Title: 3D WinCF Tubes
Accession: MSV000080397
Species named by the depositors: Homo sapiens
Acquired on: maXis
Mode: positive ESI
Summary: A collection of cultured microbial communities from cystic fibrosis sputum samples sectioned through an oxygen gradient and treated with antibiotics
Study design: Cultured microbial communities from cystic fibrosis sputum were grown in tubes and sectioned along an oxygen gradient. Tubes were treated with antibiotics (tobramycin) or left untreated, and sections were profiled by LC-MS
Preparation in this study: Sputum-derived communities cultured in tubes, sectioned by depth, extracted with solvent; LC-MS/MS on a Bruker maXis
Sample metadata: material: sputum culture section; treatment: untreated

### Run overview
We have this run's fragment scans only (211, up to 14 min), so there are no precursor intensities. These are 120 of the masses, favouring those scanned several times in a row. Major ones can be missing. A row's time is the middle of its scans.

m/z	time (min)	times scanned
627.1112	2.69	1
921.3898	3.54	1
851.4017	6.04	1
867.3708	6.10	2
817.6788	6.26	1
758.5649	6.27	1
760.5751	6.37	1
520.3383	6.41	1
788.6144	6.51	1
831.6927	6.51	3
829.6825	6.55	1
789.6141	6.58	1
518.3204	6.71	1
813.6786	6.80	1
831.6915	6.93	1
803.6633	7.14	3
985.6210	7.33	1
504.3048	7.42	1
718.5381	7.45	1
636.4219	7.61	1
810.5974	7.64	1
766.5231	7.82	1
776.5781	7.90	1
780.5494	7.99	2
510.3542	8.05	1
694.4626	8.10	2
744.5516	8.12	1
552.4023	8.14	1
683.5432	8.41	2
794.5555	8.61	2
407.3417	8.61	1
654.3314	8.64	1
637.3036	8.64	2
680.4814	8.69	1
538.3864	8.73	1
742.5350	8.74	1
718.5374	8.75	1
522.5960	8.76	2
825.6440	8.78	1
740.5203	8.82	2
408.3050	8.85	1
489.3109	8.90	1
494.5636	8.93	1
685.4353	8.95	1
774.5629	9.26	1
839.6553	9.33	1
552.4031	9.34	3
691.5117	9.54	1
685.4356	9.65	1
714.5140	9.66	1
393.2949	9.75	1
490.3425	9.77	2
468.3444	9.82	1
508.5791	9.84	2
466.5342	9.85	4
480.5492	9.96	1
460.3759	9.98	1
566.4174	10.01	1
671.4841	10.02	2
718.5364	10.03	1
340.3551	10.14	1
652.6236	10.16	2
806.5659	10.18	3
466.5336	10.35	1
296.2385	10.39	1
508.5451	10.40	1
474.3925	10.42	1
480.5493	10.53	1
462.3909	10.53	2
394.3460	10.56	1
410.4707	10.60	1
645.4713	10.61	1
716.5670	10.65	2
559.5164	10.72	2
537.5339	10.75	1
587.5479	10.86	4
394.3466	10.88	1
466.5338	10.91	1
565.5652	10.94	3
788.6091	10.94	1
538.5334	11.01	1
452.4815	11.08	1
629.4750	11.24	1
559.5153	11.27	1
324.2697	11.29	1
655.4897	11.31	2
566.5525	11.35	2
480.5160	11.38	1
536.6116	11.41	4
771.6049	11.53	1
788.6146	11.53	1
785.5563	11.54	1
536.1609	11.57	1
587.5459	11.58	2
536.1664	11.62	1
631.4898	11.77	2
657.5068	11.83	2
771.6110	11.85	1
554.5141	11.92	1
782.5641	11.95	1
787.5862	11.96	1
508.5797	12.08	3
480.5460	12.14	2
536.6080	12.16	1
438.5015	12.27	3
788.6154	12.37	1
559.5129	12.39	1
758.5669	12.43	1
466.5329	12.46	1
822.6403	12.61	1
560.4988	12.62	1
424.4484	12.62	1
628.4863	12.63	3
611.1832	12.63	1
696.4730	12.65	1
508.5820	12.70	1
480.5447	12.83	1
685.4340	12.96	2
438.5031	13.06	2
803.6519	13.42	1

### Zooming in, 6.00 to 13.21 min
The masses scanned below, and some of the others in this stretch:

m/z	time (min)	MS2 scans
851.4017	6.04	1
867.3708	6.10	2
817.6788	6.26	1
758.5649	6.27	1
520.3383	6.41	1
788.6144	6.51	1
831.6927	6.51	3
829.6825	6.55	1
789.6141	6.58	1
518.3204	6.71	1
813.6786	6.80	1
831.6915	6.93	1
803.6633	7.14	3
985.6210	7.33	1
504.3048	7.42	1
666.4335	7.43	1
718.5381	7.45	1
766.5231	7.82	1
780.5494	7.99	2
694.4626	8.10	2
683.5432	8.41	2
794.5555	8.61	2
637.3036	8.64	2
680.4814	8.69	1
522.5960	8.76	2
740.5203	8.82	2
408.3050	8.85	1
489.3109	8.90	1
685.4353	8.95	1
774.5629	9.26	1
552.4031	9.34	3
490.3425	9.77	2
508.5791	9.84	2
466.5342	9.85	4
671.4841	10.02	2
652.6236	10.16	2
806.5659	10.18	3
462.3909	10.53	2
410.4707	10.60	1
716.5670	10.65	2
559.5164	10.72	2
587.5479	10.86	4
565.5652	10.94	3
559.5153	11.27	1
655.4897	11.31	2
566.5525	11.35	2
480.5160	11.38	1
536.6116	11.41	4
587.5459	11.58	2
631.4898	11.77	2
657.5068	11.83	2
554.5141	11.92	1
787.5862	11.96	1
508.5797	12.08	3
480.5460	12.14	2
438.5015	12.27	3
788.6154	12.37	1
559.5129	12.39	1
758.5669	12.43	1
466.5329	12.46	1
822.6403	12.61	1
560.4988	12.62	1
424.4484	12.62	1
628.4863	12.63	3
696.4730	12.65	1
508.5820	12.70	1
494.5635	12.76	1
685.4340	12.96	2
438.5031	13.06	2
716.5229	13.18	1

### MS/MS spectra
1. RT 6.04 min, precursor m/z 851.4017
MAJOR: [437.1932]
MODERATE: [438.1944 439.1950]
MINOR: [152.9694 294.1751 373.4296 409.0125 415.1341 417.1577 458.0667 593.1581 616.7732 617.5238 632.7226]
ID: Ion formula probably C48H60NaO12+. This scan alone may not settle the call.

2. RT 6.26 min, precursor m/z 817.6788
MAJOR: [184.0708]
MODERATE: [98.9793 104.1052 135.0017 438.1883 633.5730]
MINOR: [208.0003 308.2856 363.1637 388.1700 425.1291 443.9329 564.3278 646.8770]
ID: Probably PC O-38:2, C46H90NO7P, as [M+NH4]+.

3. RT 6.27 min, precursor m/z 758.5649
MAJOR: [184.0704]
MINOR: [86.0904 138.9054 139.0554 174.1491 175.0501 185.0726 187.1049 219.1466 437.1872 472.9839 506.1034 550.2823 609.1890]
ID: Ion formula probably C42H81NO8P+.

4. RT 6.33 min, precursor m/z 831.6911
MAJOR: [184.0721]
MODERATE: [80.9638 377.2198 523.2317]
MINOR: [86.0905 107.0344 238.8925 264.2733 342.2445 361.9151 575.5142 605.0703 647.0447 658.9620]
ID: Ion formula probably C47H96N2O7P+. This scan alone may not settle the call. Much of the strong signal is not assigned to this ion.

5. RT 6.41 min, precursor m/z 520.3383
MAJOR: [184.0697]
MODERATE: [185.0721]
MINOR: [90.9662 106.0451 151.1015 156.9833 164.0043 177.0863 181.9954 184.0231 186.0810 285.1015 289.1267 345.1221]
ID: Ion formula probably C26H51NO7P+. This scan alone may not settle the call.

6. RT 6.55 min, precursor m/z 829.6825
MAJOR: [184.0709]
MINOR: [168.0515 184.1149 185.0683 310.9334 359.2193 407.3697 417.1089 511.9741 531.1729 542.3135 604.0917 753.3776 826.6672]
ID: Ion formula probably C47H94N2O7P+. This scan alone may not settle the call.

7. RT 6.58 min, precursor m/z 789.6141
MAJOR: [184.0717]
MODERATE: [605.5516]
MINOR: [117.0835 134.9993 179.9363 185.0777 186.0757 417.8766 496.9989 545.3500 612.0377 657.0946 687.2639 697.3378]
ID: Ion formula probably C43H86N2O8P+.

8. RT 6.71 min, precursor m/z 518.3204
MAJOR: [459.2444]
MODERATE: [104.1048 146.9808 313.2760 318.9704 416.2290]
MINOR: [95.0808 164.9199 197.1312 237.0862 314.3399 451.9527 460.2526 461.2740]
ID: Probably LPC 16:0, C24H50NO7P, as [M+Na]+. (p = 0.75).
Assigned peaks: 146.9808 = C2H5NaO4P+ | 197.1312 = C15H17+ | 314.3399 = C20H44NO+ | 459.2444 = C21H41NaO7P+ (C3H9N lost)

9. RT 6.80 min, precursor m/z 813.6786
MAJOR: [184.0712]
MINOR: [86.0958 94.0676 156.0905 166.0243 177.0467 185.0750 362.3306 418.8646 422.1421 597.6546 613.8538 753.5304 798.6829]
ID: Ion formula probably C47H94N2O6P+. This scan alone may not settle the call. (p = 0.74).
Assigned peaks: 86.0958 = C5H12N+ | 166.0243 = C4H9NO4P+

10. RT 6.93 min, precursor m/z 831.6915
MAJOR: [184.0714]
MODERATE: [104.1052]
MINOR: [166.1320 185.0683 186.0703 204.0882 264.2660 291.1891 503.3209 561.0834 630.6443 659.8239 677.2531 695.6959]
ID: A weak lead: SM 42:1;O3, C47H95N2O7P, [M+H]+. (p = 0.58).
Assigned peaks: 104.1052 = C5H14NO+ | 185.0683 = C4H14N2O4P+ | 264.2660 = C18H34N+

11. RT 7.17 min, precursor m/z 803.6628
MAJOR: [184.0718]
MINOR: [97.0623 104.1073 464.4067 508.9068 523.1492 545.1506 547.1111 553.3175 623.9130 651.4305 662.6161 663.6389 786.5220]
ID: Ion formula probably C45H92N2O7P+. (p = 0.75).
Assigned peaks: 104.1073 = C5H14NO+ | 464.4067 = C29H54NO3+ | 662.6161 = C39H85NO4P+ | 663.6389 = C42H83N2O3+

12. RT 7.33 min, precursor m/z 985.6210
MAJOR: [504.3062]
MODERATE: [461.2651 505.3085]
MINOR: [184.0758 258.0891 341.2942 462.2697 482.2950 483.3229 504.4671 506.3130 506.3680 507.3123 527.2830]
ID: Ion formula probably C46H96N2NaO14P2+. This scan alone may not settle the call. (p = 0.69)

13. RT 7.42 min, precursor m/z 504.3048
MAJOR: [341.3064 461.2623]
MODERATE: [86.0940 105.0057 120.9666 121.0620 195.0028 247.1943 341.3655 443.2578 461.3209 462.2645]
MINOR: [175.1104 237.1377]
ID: Probably LPE 18:0, C23H48NO7P, as [M+Na]+. (p = 0.72).
Assigned peaks: 121.0620 = C6H10NaO+ | 175.1104 = C12H15O+ | 195.0028 = C3H9NaO6P+ | 341.3064 = C21H41O3+ | 461.2623 = C21H43NaO7P+ (C2H5N lost)

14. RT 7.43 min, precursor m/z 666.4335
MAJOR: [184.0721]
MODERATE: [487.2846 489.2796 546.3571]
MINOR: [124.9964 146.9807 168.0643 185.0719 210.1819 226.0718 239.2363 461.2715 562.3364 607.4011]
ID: Ion formula probably C33H65NO10P+. (p = 0.60). Likely class: Glycerophospholipids.
Assigned peaks: 168.0643 = C8H10NO3+ | 226.0718 = C10H12NO5+ | 239.2363 = C16H31O+ | 489.2796 = C21H46O10P+

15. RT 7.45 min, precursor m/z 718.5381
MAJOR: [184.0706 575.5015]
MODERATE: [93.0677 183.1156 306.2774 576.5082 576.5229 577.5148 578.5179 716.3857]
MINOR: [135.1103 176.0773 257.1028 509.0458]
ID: Ion formula probably C39H77NO8P+.

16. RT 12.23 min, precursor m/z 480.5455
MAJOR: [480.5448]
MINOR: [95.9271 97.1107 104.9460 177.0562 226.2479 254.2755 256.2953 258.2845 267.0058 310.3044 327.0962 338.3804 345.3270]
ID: Ion formula probably C33H70N+. This scan alone may not settle the call.

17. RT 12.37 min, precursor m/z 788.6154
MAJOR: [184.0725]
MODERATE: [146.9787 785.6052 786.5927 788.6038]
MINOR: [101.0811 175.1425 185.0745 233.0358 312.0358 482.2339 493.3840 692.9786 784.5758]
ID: Probably PC 36:1, C44H86NO8P, as [M+H]+.

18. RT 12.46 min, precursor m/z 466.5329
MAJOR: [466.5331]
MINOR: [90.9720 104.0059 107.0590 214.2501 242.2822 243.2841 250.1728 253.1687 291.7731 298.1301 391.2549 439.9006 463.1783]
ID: Ion formula probably C32H68N+.

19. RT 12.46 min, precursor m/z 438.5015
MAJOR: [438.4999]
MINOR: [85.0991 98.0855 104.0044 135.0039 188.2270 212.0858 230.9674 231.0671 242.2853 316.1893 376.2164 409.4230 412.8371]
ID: Ion formula probably C30H64N+. This scan alone may not settle the call.

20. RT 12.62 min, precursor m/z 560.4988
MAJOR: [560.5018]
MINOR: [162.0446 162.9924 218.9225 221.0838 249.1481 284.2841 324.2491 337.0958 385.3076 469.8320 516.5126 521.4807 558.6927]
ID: The ion is C34H67NNaO3+. This ion alone may not settle the call.

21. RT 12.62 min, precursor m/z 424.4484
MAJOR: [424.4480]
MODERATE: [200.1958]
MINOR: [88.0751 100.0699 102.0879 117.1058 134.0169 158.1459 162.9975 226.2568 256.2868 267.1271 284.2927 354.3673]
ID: Ion formula probably C28H58NO+. This scan alone may not settle the call.

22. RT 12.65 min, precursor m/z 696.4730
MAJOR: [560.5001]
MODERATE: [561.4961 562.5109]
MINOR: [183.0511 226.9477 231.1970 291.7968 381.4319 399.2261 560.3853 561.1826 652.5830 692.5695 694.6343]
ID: Tentative formulas, best first: C35H72NO8P2+, score 0.08. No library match.

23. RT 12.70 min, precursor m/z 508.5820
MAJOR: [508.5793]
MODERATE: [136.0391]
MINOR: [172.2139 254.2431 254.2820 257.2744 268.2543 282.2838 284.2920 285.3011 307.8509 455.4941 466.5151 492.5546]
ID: Ion formula probably C35H74N+. This scan alone may not settle the call.

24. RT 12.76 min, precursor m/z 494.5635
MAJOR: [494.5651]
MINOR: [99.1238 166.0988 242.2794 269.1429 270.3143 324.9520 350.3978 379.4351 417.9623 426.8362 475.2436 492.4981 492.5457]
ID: Ion formula probably C34H72N+. This scan alone may not settle the call.

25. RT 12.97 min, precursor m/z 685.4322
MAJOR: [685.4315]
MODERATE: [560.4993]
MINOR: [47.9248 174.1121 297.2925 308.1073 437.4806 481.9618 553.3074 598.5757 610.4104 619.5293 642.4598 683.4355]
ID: The ion is C42H63NaO4P+. This ion alone may not settle the call.

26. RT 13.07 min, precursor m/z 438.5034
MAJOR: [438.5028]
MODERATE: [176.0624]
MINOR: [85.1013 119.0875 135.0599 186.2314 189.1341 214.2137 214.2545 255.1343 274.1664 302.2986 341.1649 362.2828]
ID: Ion formula probably C30H64N+.

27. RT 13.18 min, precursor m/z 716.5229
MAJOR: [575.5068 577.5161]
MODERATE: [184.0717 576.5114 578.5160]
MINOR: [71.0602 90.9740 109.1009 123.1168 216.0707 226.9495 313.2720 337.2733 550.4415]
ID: Ion formula probably C39H75NO8P+. (p = 0.88). Likely class: Glycerophospholipids.
Assigned peaks: 109.1009 = C8H13+ | 123.1168 = C9H15+ | 313.2720 = C19H37O3+ | 337.2733 = C21H37O3+ | 576.5114 = C33H71NO4P+ | 577.5161 = C37H69O4+

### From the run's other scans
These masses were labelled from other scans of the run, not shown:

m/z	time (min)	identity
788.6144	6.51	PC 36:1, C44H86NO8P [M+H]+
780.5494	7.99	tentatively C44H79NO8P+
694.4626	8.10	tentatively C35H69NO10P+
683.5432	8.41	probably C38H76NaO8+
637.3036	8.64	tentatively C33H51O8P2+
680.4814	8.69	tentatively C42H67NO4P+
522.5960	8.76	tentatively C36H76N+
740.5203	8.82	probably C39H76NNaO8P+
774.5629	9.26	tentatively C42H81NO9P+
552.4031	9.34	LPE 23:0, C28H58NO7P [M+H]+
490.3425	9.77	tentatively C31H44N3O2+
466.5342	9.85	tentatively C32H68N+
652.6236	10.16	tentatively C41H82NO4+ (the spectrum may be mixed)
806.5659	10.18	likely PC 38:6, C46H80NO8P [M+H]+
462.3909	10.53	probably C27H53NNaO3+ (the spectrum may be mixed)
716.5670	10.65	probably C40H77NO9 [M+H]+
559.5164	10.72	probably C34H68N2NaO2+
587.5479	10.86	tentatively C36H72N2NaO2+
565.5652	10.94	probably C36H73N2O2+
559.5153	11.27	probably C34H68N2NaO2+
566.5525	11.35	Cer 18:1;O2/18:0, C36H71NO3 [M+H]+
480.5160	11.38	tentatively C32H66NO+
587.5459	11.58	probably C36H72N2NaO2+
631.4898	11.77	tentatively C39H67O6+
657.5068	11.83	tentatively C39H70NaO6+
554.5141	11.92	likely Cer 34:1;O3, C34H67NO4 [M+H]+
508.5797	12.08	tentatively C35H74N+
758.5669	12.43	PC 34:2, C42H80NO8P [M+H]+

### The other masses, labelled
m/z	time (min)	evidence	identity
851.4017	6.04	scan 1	tentatively C48H60NaO12+
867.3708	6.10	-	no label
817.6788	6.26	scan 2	likely PC O-38:2, C46H90NO7P [M+NH4]+
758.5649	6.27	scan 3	tentatively C42H81NO8P+
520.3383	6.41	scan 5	tentatively C26H51NO7P+
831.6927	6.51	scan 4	tentatively C47H96N2O7P+ (the spectrum may be mixed)
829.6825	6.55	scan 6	tentatively C47H94N2O7P+
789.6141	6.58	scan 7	tentatively C43H86N2O8P+
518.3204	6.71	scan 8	likely LPC 16:0, C24H50NO7P [M+Na]+
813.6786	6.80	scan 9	tentatively C47H94N2O6P+
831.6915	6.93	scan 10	tentatively SM 42:1;O3, C47H95N2O7P [M+H]+
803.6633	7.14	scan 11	tentatively C45H92N2O7P+
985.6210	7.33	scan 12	tentatively C46H96N2NaO14P2+
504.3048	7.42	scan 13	likely LPE 18:0, C23H48NO7P [M+Na]+
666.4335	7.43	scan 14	tentatively C33H65NO10P+
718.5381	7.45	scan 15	tentatively C39H77NO8P+
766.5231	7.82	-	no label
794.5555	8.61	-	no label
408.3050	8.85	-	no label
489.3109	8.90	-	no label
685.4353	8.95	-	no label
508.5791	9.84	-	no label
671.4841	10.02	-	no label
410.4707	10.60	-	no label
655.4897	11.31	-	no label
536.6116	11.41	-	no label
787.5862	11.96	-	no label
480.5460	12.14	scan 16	tentatively C33H70N+
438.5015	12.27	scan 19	tentatively C30H64N+
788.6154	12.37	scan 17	likely PC 36:1, C44H86NO8P [M+H]+
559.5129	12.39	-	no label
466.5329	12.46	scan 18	tentatively C32H68N+
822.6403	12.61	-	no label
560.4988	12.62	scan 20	probably C34H67NNaO3+
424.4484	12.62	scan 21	tentatively C28H58NO+
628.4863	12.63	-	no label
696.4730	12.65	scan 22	no label
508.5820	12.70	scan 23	tentatively C35H74N+
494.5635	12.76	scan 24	tentatively C34H72N+
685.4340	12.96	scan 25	probably C42H63NaO4P+
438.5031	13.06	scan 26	tentatively C30H64N+
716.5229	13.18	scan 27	tentatively C39H75NO8P+